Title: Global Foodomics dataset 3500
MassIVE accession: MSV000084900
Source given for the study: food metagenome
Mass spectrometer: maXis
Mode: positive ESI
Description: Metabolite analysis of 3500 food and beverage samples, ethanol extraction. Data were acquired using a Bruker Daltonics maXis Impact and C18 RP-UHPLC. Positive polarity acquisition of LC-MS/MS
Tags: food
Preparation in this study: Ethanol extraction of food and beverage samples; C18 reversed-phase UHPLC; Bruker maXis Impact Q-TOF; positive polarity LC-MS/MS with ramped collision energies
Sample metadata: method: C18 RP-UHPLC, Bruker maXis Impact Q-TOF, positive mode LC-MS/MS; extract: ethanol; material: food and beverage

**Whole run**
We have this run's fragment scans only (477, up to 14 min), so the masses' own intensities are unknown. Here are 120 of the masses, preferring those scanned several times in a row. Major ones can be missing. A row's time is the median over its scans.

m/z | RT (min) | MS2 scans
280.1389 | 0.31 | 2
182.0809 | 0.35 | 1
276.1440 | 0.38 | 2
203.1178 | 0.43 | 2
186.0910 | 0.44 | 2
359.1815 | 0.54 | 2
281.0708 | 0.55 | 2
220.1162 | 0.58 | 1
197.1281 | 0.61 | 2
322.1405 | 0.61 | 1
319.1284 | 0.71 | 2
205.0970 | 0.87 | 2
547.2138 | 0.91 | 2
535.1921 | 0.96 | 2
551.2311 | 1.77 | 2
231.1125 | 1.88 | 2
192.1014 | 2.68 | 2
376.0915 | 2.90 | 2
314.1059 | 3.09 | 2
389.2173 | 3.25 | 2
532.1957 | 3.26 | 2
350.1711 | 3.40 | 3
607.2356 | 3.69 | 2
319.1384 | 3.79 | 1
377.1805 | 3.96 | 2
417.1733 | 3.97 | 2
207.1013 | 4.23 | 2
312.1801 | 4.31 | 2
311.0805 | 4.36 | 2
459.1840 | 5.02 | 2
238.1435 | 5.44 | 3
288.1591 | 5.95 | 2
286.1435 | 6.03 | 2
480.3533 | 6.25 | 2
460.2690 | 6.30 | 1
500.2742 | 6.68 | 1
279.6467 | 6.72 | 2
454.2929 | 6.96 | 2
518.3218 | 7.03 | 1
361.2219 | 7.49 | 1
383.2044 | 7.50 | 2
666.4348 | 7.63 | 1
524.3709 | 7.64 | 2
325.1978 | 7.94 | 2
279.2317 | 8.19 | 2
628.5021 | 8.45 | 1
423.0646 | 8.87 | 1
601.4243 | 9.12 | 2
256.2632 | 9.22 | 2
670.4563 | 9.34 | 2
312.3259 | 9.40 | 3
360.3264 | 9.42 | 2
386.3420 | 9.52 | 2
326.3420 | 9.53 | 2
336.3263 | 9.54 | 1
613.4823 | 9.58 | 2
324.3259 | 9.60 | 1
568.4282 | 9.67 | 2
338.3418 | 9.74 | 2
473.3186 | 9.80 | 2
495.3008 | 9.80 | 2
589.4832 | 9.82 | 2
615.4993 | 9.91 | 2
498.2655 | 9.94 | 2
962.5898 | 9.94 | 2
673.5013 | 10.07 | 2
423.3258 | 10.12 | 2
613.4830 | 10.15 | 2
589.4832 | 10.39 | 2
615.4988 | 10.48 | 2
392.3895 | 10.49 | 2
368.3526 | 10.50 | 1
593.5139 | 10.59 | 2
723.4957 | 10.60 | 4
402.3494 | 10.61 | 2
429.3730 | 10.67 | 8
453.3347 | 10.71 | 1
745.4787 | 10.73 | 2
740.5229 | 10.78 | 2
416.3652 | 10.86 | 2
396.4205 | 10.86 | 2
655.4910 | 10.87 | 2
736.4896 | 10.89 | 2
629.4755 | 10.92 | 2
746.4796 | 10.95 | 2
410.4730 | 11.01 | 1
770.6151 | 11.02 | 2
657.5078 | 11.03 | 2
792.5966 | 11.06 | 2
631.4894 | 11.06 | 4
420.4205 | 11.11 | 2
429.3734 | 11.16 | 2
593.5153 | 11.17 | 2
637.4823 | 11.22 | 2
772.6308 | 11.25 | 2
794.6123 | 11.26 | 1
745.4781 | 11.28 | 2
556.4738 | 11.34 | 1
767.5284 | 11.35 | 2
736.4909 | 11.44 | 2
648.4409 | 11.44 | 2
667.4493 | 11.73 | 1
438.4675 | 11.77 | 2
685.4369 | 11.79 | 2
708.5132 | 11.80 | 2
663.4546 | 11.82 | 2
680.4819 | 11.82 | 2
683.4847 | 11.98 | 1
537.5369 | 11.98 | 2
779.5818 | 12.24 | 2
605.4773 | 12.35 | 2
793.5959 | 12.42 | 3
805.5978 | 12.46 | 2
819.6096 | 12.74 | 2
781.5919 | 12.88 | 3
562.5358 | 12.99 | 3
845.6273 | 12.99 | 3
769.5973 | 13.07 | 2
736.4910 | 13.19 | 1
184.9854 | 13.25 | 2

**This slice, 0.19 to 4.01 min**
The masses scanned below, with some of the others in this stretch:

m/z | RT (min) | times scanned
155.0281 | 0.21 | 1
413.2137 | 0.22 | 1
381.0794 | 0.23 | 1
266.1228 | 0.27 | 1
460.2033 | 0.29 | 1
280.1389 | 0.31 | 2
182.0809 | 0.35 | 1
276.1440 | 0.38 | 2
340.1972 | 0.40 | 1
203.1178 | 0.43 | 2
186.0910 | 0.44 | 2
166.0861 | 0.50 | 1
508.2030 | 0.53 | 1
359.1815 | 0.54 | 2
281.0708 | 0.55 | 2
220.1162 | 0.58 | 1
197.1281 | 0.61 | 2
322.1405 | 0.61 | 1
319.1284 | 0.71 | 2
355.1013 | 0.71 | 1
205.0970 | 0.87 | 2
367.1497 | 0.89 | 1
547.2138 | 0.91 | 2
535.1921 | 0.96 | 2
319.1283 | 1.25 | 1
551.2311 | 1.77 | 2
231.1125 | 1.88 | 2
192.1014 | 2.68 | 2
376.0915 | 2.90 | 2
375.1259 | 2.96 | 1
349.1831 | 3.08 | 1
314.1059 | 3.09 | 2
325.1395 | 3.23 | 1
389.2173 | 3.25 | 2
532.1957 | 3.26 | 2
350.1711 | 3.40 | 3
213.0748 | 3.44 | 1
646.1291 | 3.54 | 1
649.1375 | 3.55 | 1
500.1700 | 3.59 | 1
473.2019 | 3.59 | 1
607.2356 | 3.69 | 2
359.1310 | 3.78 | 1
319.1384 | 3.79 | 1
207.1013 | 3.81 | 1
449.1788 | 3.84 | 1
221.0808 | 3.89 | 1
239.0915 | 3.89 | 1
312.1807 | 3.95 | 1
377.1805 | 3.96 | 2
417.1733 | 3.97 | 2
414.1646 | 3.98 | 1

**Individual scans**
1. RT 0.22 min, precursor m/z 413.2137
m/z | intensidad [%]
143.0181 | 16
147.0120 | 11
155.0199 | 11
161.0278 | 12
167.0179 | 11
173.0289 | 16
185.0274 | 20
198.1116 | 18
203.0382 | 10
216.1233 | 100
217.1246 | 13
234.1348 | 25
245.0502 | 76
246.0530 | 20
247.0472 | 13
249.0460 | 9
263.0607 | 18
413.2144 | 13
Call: C16H33N2O10+; most likely C16H32N2O10 as [M+H]+. No structure assigned. A better scan would help confirm this. Estimated probability 0.88.
Fragment ions: 167.0179 = C4H7O7+; 198.1116 = C10H16NO3+; 216.1233 = C10H18NO4+; 234.1348 = C13H18N2O2+•; 245.0502 = C6H13O10+; 413.2144 = C16H33N2O10+ precursor

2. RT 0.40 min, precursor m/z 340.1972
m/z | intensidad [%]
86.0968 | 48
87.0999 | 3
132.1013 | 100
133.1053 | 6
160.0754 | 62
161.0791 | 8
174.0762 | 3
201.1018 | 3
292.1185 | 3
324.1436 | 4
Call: Small ions: 86.0968 C5H12N+. Ranked ion formulas (unconfirmed): C14H30NO8+ 0.50.

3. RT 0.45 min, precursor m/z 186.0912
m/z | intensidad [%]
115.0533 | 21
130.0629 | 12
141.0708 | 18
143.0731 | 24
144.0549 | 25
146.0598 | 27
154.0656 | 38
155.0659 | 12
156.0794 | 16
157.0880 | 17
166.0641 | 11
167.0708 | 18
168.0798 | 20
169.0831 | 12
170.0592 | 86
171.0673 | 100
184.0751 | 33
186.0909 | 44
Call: The ion is best explained as C12H12NO+.
Fragment ions: 115.0533 = C9H7+ loss of C3H5NO; 143.0731 = C10H9N+•; 146.0598 = C9H8NO+ loss of C3H4; 154.0656 = C11H8N+ loss of CH4O; 157.0880 = C11H11N+•; 168.0798 = C12H10N+ loss of H2O; 170.0592 = C11H8NO+ loss of CH4; 171.0673 = C11H9NO+•; 186.0909 = C12H12NO+ precursor

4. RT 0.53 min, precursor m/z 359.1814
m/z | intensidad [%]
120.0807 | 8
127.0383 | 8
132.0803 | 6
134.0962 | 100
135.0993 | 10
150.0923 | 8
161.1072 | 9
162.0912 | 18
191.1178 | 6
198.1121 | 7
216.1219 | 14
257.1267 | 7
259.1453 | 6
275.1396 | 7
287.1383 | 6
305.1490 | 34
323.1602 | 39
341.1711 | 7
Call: C16H27N2O7+; most likely C16H26N2O7 as [M+H]+. No structure assigned. Estimated probability 0.82.
Candidates for C16H26N2O7 [M+H]+, with the chance of each: O=Cc1ccc(CO)n1CCCCNCC(=O)C(O)C(O)C(O)CO (in silico), p=15%; something else, p=85%
Fragment ions: 120.0807 = C8H10N+; 127.0383 = C6H7O3+; 132.0803 = C9H10N+; 134.0962 = C9H12N+; 161.1072 = C10H13N2+; 162.0912 = C10H12NO+; 191.1178 = C11H15N2O+; 198.1121 = C10H16NO3+; 216.1219 = C10H18NO4+; 257.1267 = C15H17N2O2+; 275.1396 = C15H19N2O3+; 287.1383 = C16H19N2O3+; 305.1490 = C16H21N2O4+ loss of 3 H2O; 323.1602 = C16H23N2O5+ loss of 2 H2O; 341.1711 = C16H25N2O6+ loss of H2O

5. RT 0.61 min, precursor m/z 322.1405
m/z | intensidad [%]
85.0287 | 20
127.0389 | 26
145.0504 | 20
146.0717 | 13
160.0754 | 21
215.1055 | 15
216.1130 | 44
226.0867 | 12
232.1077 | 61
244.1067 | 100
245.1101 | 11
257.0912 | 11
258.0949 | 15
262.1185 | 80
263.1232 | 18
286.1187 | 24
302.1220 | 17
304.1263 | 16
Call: C15H20N3O5+; most likely C15H19N3O5 as [M+H]+. No structure assigned. Estimated probability 0.93.
Fragment ions: 85.0287 = C4H5O2+; 127.0389 = C6H7O3+; 146.0717 = C8H8N3+; 160.0754 = C10H10NO+; 215.1055 = C14H15O2+; 216.1130 = C12H14N3O+; 226.0867 = C14H12NO2+; 232.1077 = C12H14N3O2+ loss of C3H6O3; 244.1067 = C13H14N3O2+ loss of C2H6O3; 257.0912 = C14H13N2O3+; 262.1185 = C13H16N3O3+ loss of C2H4O2; 286.1187 = C15H16N3O3+ loss of 2 H2O

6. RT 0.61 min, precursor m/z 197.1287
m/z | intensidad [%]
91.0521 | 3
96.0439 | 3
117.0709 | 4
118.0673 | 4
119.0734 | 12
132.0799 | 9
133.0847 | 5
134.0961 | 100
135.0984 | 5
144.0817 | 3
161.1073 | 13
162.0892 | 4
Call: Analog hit: 3-Methyl-L-phenylalanine | Cc1cccc(CC(N)C(=O)O)c1 | [M+H]+ | delta +17.0265 | +H3N. Ion formula C10H17N2O2+. Reads as ammonia added, most simply the ammonium adduct of the same compound. The link is tentative.
Fragment ions: 119.0734 = C8H9N+•; 132.0799 = C9H10N+; 134.0961 = C9H12N+ loss of CH5NO2

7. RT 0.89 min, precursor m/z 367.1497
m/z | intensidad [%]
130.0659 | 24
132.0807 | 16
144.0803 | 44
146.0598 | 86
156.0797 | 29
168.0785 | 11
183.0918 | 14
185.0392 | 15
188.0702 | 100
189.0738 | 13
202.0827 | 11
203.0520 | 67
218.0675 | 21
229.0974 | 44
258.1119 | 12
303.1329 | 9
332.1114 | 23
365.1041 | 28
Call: C17H23N2O7+; most likely C17H22N2O7 as [M+H]+. No structure assigned. Estimated probability 0.95.
Candidates for C17H22N2O7 [M+H]+, with the chance of each: 1-beta-D-Glucopyranosyl-L-tryptophan, NC(Cc1cn(C2OC(CO)C(O)C(O)C2O)c2ccccc12)C(=O)O, p=18%; O=CC(NC(Cc1c[nH]c2ccccc12)C(=O)O)C(O)C(O)C(O)CO (in silico), p=4%; something else, p=78%
Fragment ions: 130.0659 = C9H8N+; 132.0807 = C9H10N+; 144.0803 = C10H10N+; 146.0598 = C9H8NO+; 156.0797 = C11H10N+; 168.0785 = C9H12O3+•; 183.0918 = C12H11N2+; 188.0702 = C11H10NO2+; 218.0675 = C11H10N2O3+•; 229.0974 = C13H13N2O2+; 258.1119 = C15H16NO3+; 303.1329 = C16H19N2O4+ loss of CH2O2 + H2O; 332.1114 = C17H18NO6+ loss of H2O + NH3

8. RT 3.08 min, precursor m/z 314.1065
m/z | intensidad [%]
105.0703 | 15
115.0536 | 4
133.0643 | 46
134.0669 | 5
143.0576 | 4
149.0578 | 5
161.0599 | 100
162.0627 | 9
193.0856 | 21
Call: Composition C14H20NO5S+; not identified further. Estimated probability 0.99.
Fragment ions: 105.0703 = C8H9+; 133.0643 = C9H9O+; 161.0599 = C10H9O2+; 193.0856 = C11H13O3+

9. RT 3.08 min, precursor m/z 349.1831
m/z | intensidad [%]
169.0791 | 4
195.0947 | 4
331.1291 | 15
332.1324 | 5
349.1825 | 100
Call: Tentative composition C14H30NaO8+. Another ion of the same compound would help confirm this.

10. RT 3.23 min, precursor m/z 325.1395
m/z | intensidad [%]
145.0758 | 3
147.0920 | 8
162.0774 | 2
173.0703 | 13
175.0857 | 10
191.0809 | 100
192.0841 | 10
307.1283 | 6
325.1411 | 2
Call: [M+H]+ of C15H20N2O6, probably Quinoxalinedione + 2Methyl +, Cc1cc2[nH]c(=O)c(=O)n(CC(O)C(O)C(O)CO)c2cc1C. Estimated probability 0.79. Likely class: Diazanaphthalenes.
Candidates for C15H20N2O6 [M+H]+, with the chance of each: Quinoxalinedione + 2Methyl +, Cc1cc2[nH]c(=O)c(=O)n(CC(O)C(O)C(O)CO)c2cc1C, p=79%; Cc1cc2[nH]c(=O)c(=O)[nH]c2c(CC(O)C(O)C(O)CO)c1C, p=5%; something else, p=16%
Fragment ions: 147.0920 = C9H11N2+; 173.0703 = C10H9N2O+; 175.0857 = C10H11N2O+; 191.0809 = C10H11N2O2+; 307.1283 = C15H19N2O5+ loss of H2O; 325.1411 = C15H21N2O6+ precursor

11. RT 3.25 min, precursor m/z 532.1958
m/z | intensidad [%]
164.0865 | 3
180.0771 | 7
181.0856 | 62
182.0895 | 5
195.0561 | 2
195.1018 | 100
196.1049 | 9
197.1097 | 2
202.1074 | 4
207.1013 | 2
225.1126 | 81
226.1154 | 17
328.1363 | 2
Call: Ranked ion formulas (unconfirmed): C22H34N3O10S+ 0.18.

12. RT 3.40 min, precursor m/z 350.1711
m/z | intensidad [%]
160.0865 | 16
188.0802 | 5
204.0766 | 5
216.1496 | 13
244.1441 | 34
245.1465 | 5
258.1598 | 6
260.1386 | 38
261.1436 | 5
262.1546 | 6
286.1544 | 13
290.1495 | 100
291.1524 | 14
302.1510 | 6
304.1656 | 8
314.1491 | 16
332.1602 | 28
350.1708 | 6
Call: C17H24N3O5+; most likely C17H23N3O5 as [M+H]+. No structure assigned. Estimated probability 0.95.
Fragment ions: 160.0865 = C9H10N3+; 204.0766 = C10H10N3O2+; 216.1496 = C13H18N3+; 244.1441 = C14H18N3O+; 258.1598 = C15H20N3O+ loss of C2H4O4; 260.1386 = C14H18N3O2+ loss of C3H6O3; 262.1546 = C14H20N3O2+ loss of C3H4O3; 286.1544 = C16H20N3O2+ loss of CH2O2 + H2O; 290.1495 = C15H20N3O3+ loss of C2H4O2; 304.1656 = C16H22N3O3+ loss of CH2O2; 314.1491 = C17H20N3O3+ loss of 2 H2O; 332.1602 = C17H22N3O4+ loss of H2O; 350.1708 = C17H24N3O5+ precursor

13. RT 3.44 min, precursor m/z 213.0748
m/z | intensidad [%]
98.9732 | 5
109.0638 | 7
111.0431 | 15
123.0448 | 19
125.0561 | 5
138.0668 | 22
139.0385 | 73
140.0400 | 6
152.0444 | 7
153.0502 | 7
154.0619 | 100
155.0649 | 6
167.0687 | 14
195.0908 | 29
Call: C10H13O5+; most likely C10H12O5 as [M+H]+. No structure assigned. Estimated probability 0.93.
Fragment ions: 109.0638 = C7H9O+; 111.0431 = C6H7O2+; 123.0448 = C7H7O2+ loss of C3H6O3; 138.0668 = C8H10O2+•; 139.0385 = C7H7O3+ loss of C3H6O2; 154.0619 = C8H10O3+•

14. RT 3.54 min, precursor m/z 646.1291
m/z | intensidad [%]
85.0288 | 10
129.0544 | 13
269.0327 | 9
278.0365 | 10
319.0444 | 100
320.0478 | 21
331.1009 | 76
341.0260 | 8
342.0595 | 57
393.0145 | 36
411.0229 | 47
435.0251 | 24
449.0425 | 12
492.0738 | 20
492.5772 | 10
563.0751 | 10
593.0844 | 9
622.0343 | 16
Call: Small ions: 129.0544 C6H9O3+, 85.0288 C4H5O2+.

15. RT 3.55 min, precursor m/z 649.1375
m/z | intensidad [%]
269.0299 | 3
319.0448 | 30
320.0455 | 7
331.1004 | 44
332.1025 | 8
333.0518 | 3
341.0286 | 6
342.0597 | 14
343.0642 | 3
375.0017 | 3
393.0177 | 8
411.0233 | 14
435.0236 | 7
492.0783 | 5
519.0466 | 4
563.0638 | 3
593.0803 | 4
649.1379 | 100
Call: Tentatively myricetin-3-rutinoside, CC1OC(OCC2OC(Oc3c(-c4cc(O)c(O)c(O)c4)oc4cc(O)cc(O)c4c3=O)C(O)C(O)C2O)C(O)C(O)C1O or a related isomer (C27H30O17, [M+Na]+). Estimated probability 0.59. Likely class: Flavonoids.
Candidates for C27H30O17 [M+Na]+, with the chance of each: myricetin-3-rutinoside, CC1OC(OCC2OC(Oc3c(-c4cc(O)c(O)c(O)c4)oc4cc(O)cc(O)c4c3=O)C(O)C(O)C2O)C(O)C(O)C1O, p=15%; CC1OC(Oc2c(-c3cc(O)c(O)c(O)c3)oc3cc(O)cc(O)c3c2=O)C(O)C(OC2OC(CO)C(O)C(O)C2O)C1O, p=13%; O=c1c(OC2OC(COC3OC(CO)CC(O)C3O)C(O)C(O)C2O)c(-c2cc(O)c(O)c(O)c2)oc2cc(O)cc(O)c12, p=9%; CC1OC(Oc2cc(-c3oc4cc(O)cc(O)c4c(=O)c3O)cc(O)c2O)C(O)C(OC2OC(CO)C(O)C(O)C2O)C1O, p=4%; CC1OC(OCC2OC(Oc3cc(O)c4c(=O)c(O)c(-c5cc(O)c(O)c(O)c5)oc4c3)C(O)C(O)C2O)C(O)C(O)C1O, p=3%; something else, p=56%
Fragment ions: 269.0299 = C11H9O8+; 319.0448 = C15H11O8+; 341.0286 = C17H9O8+; 649.1379 = C27H30NaO17+ precursor

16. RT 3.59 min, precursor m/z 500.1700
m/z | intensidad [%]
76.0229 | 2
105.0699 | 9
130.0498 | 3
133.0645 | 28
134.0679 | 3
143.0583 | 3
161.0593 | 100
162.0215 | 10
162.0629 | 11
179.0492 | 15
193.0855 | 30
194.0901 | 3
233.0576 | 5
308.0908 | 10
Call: C21H30N3O9S+; most likely C21H29N3O9S as [M+H]+. No structure assigned. Estimated probability 0.99. Likely class: Carboxylic acids and derivatives.
Candidates for C21H29N3O9S [M+H]+, with the chance of each: S-sinapylglutathione, COc1cc(C=CCSCC(NC(=O)CCC(N)C(=O)O)C(=O)NCC(=O)O)cc(OC)c1O, p=43%; sinapyl-glutathione, COc1cc(C=CCNC(CCC(=O)NC(CS)C(=O)NCC(=O)O)C(=O)O)cc(OC)c1O, p=6%; something else, p=51%
Fragment ions: 105.0699 = C8H9+; 133.0645 = C9H9O+; 161.0593 = C10H9O2+; 162.0215 = C5H8NO3S+; 179.0492 = C13H7O+; 193.0855 = C11H13O3+

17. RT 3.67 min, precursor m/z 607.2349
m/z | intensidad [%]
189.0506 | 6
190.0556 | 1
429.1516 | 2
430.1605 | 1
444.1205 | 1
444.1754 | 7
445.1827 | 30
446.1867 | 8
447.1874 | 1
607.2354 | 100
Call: Tentatively COc1cc(CC(CO)C(CO)Cc2cc(OC)c(OC3OC(CO)C(O)C(O)C3O)c(OC)c2)cc(OC)c1O or a related isomer (C28H40O13, [M+Na]+). Estimated probability 0.51. Likely class: Lignan glycosides.
Candidates for C28H40O13 [M+Na]+, with the chance of each: COc1cc(CC(CO)C(CO)Cc2cc(OC)c(OC3OC(CO)C(O)C(O)C3O)c(OC)c2)cc(OC)c1O, p=41%; COc1cc(CC(CO)C(COC2OC(CO)C(O)C(O)C2O)Cc2cc(OC)c(O)c(OC)c2)cc(OC)c1O, p=18%; COCC(Cc1cc(OC)c(O)c(OC)c1)C(COC1OC(CO)C(O)C(O)C1O)Cc1cc(O)c(O)c(OC)c1, p=3%; something else, p=38%
Fragment ions: 429.1516 = C21H26NaO8+; 444.1754 = C22H29NaO8+•; 445.1827 = C22H30NaO8+; 607.2354 = C28H40NaO13+ precursor

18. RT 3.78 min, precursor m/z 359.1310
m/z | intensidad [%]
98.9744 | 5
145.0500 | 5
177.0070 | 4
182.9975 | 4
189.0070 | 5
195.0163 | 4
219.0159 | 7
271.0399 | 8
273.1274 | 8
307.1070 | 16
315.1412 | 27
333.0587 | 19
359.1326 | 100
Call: Composition C14H24NaO9+; not identified further. A better scan would help confirm this.

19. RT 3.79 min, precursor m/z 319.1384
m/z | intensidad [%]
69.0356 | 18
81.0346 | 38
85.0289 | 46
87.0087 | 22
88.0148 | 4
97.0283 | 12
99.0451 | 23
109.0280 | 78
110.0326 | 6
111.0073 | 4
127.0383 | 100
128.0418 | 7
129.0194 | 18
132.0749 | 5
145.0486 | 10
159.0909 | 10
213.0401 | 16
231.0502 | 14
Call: Small ions: 159.0909 C10H11N2+, 97.0283 C5H5O2+, 85.0289 C4H5O2+.

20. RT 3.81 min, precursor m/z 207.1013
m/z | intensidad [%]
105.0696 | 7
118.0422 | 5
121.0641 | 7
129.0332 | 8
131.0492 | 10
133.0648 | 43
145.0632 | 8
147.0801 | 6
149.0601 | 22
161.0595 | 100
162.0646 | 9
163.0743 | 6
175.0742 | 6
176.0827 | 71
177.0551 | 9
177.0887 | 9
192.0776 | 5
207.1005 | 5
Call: Level 3: related to the [M+H-H2O]+ ion of 3,4,5-Trimethoxycinnamic acid, COc1cc(C=CC(=O)O)cc(OC)c1OC, with +H2 -O (-13.9793 Da). That gives C12H15O3+. Treat the relationship as a lead only.
Fragment ions: 105.0696 = C8H9+; 121.0641 = C8H9O+ loss of C4H6O2; 129.0332 = C9H5O+; 131.0492 = C9H7O+ loss of C3H8O2; 133.0648 = C9H9O+ loss of C3H6O2; 147.0801 = C10H11O+ loss of C2H4O2; 149.0601 = C9H9O2+ loss of C3H6O; 161.0595 = C10H9O2+ loss of C2H6O; 163.0743 = C10H11O2+ loss of C2H4O; 175.0742 = C11H11O2+ loss of CH4O; 176.0827 = C11H12O2+•; 177.0551 = C10H9O3+ loss of C2H6; 207.1005 = C12H15O3+ precursor

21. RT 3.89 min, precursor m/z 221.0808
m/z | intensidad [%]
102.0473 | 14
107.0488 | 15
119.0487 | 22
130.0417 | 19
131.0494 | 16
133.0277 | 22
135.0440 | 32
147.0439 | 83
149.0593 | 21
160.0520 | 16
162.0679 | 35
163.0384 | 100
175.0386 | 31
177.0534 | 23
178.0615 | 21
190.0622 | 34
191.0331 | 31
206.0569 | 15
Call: Composition C12H13O4+; not identified further. Estimated probability 1.00. Likely class: Cinnamic acids and derivatives.
Fragment ions: 107.0488 = C7H7O+; 119.0487 = C8H7O+; 130.0417 = C9H6O+•; 131.0494 = C9H7O+ loss of C3H6O3; 133.0277 = C8H5O2+ loss of C4H8O2; 135.0440 = C8H7O2+ loss of C4H6O2; 147.0439 = C9H7O2+ loss of C3H6O2; 149.0593 = C9H9O2+ loss of C3H4O2; 160.0520 = C10H8O2+•; 162.0679 = C10H10O2+•; 163.0384 = C9H7O3+ loss of C3H6O; 175.0386 = C10H7O3+ loss of C2H6O; 177.0534 = C10H9O3+ loss of C2H4O; 178.0615 = C10H10O3+•; 190.0622 = C11H10O3+•; 191.0331 = C10H7O4+ loss of C2H6; 206.0569 = C11H10O4+•

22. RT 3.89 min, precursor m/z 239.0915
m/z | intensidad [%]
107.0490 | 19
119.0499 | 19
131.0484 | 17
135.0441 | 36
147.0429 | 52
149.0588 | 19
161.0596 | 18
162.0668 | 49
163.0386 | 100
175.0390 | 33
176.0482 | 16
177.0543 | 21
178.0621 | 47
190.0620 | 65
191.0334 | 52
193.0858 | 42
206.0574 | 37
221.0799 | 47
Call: C12H14O5, seen as [M+H]+. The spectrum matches 3,4,5-Trimethoxycinnamic acid, COc1cc(C=CC(=O)O)cc(OC)c1OC (MSI level 2). Belongs to Cinnamic acids and derivatives.
Fragment ions: 107.0490 = C7H7O+; 119.0499 = C8H7O+; 131.0484 = C9H7O+; 135.0441 = C8H7O2+; 147.0429 = C9H7O2+ coumaroyl acylium; 149.0588 = C9H9O2+ loss of C3H6O3; 161.0596 = C10H9O2+ loss of C2H6O3; 162.0668 = C10H10O2+•; 163.0386 = C9H7O3+ caffeoyl acylium; 175.0390 = C10H7O3+; 177.0543 = C10H9O3+ feruloyl acylium; 178.0621 = C10H10O3+•; 190.0620 = C11H10O3+•; 191.0334 = C10H7O4+; 193.0858 = C11H13O3+ loss of CH2O2; 206.0574 = C11H10O4+•; 221.0799 = C12H13O4+ loss of H2O

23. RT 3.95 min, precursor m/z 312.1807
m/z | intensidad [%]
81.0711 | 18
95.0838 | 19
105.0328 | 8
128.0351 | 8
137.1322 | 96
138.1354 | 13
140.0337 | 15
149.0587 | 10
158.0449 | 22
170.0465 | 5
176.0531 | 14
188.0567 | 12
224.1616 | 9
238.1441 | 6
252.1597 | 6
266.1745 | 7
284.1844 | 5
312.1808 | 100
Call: C16H26NO5+; most likely C16H25NO5 as [M+H]+. No structure assigned. Estimated probability 0.74.
Fragment ions: 105.0328 = C7H5O+; 137.1322 = C10H17+; 140.0337 = C6H6NO3+; 149.0587 = C9H9O2+; 158.0449 = C6H8NO4+; 238.1441 = C13H20NO3+ loss of C3H6O2; 252.1597 = C14H22NO3+ loss of C2H4O2; 266.1745 = C15H24NO3+ loss of CH2O2; 284.1844 = C15H26NO4+ loss of CO; 312.1808 = C16H26NO5+ precursor

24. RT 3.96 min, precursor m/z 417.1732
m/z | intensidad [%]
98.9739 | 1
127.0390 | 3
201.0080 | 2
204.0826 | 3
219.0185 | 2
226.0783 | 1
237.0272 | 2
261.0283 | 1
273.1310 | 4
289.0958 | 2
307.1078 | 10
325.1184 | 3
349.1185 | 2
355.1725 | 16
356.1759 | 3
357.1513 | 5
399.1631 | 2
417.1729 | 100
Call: Tentatively CCCC(C)OC1OC(COC(=O)CC(C)(O)CC(=O)O)C(O)C(O)C1O or a related isomer (C17H30O10, [M+Na]+). Estimated probability 0.52.
Fragment ions: 127.0390 = C6H7O3+; 273.1310 = C11H22NaO6+; 355.1725 = C16H28NaO7+ loss of CH2O3; 357.1513 = C15H26NaO8+ loss of C2H4O2; 399.1631 = C17H28NaO9+ loss of H2O; 417.1729 = C17H30NaO10+ precursor

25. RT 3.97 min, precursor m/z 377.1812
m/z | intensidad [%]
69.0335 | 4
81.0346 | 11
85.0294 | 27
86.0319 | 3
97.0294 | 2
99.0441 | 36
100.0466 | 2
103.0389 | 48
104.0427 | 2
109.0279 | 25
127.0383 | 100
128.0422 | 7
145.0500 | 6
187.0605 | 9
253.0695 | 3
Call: Appears at about the same time as scan 24, and the two masses fit one molecule, C17H30O10, as [M+Na]+ there and [M+H-H2O]+ here. So this ion is probably C17H29O9+.
Candidates for C17H30O10 [M+H-H2O]+, with the chance of each: CCCC(C)OC1OC(COC(=O)CC(C)(O)CC(=O)O)C(O)C(O)C1O, p=11%; something else, p=89%
Fragment ions: 99.0441 = C5H7O2+; 103.0389 = C4H7O3+; 109.0279 = C6H5O2+; 127.0383 = C6H7O3+; 145.0500 = C6H9O4+; 187.0605 = C8H11O5+

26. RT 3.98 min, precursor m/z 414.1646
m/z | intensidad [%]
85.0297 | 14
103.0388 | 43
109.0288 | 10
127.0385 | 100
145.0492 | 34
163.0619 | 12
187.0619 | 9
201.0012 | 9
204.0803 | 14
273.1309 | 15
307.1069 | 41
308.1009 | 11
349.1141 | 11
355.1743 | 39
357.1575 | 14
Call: Small ions: 109.0288 C6H5O2+, 103.0388 C4H7O3+.

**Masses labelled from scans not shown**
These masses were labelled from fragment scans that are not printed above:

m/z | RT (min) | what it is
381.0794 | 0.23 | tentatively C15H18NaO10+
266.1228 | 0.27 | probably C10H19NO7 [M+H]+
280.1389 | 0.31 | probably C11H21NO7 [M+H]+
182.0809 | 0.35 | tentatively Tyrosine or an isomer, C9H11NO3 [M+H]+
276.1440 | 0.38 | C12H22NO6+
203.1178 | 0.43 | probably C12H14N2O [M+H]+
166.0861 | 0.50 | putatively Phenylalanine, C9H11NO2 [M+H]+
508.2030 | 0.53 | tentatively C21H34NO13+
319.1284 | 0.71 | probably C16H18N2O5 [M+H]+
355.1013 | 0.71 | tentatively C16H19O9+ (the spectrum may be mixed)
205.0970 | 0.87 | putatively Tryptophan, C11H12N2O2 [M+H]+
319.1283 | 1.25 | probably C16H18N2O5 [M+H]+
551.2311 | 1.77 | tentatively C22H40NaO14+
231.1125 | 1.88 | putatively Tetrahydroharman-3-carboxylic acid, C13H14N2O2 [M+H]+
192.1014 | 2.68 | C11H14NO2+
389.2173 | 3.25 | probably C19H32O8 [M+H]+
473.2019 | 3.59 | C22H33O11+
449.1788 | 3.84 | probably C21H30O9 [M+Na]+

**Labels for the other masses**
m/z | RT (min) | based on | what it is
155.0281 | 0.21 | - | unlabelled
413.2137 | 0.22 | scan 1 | probably C16H32N2O10 [M+H]+
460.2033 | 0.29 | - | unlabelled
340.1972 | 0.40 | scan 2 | unlabelled
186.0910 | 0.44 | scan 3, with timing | probably [M+H-NH3]+ of the molecule that gives 203.1178 (C12H14N2O)
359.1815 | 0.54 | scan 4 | probably C16H26N2O7 [M+H]+
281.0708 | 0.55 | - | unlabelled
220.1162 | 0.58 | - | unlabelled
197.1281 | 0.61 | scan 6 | C10H17N2O2+
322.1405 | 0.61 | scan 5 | probably C15H19N3O5 [M+H]+
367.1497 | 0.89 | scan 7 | probably C17H22N2O7 [M+H]+
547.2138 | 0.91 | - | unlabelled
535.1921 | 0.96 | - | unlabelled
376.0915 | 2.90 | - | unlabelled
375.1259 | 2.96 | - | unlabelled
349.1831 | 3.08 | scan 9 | tentatively C14H30NaO8+
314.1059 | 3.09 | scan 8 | C14H20NO5S+
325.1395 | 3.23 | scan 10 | likely Quinoxalinedione + 2Methyl +, C15H20N2O6 [M+H]+
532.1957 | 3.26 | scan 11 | unlabelled
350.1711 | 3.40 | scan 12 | probably C17H23N3O5 [M+H]+
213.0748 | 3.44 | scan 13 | probably C10H12O5 [M+H]+
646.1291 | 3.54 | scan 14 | unlabelled
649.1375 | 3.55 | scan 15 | tentatively myricetin-3-rutinoside or an isomer, C27H30O17 [M+Na]+
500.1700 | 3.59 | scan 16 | probably C21H29N3O9S [M+H]+
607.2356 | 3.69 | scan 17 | tentatively COc1cc(CC(CO)C(CO)Cc2cc(OC)c(OC3OC(CO)C(O)C(O)C3O)c(OC)c2)cc(OC)c1O or an isomer, C28H40O13 [M+Na]+
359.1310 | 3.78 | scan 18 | probably C14H24NaO9+
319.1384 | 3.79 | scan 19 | unlabelled
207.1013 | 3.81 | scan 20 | C12H15O3+
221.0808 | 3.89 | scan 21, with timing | probably [M+H-H2O]+ of the molecule that gives 239.0915 (putatively 3,4,5-Trimethoxycinnamic acid)
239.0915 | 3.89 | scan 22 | putatively 3,4,5-Trimethoxycinnamic acid, C12H14O5 [M+H]+
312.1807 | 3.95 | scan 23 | probably C16H25NO5 [M+H]+
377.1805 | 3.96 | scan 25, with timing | probably [M+H-H2O]+ of the molecule that gives 417.1733 (C17H30O10)
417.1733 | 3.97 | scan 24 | tentatively CCCC(C)OC1OC(COC(=O)CC(C)(O)CC(=O)O)C(O)C(O)C1O or an isomer, C17H30O10 [M+Na]+
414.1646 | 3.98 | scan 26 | unlabelled

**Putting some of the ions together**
- At 0.43 min, 2 masses probably come from one molecule, C12H14N2O: 203.1178 [M+H]+ and 186.0910 [M+H-NH3]+.
- At 3.89 min, 2 masses probably come from one molecule, putatively 3,4,5-Trimethoxycinnamic acid (C12H14O5): 239.0915 [M+H]+ and 221.0808 [M+H-H2O]+.
- At 3.97 min, 2 masses probably come from one molecule, tentatively CCCC(C)OC1OC(COC(=O)CC(C)(O)CC(=O)O)C(O)C(O)C1O or an isomer (C17H30O10): 417.1733 [M+Na]+ and 377.1805 [M+H-H2O]+.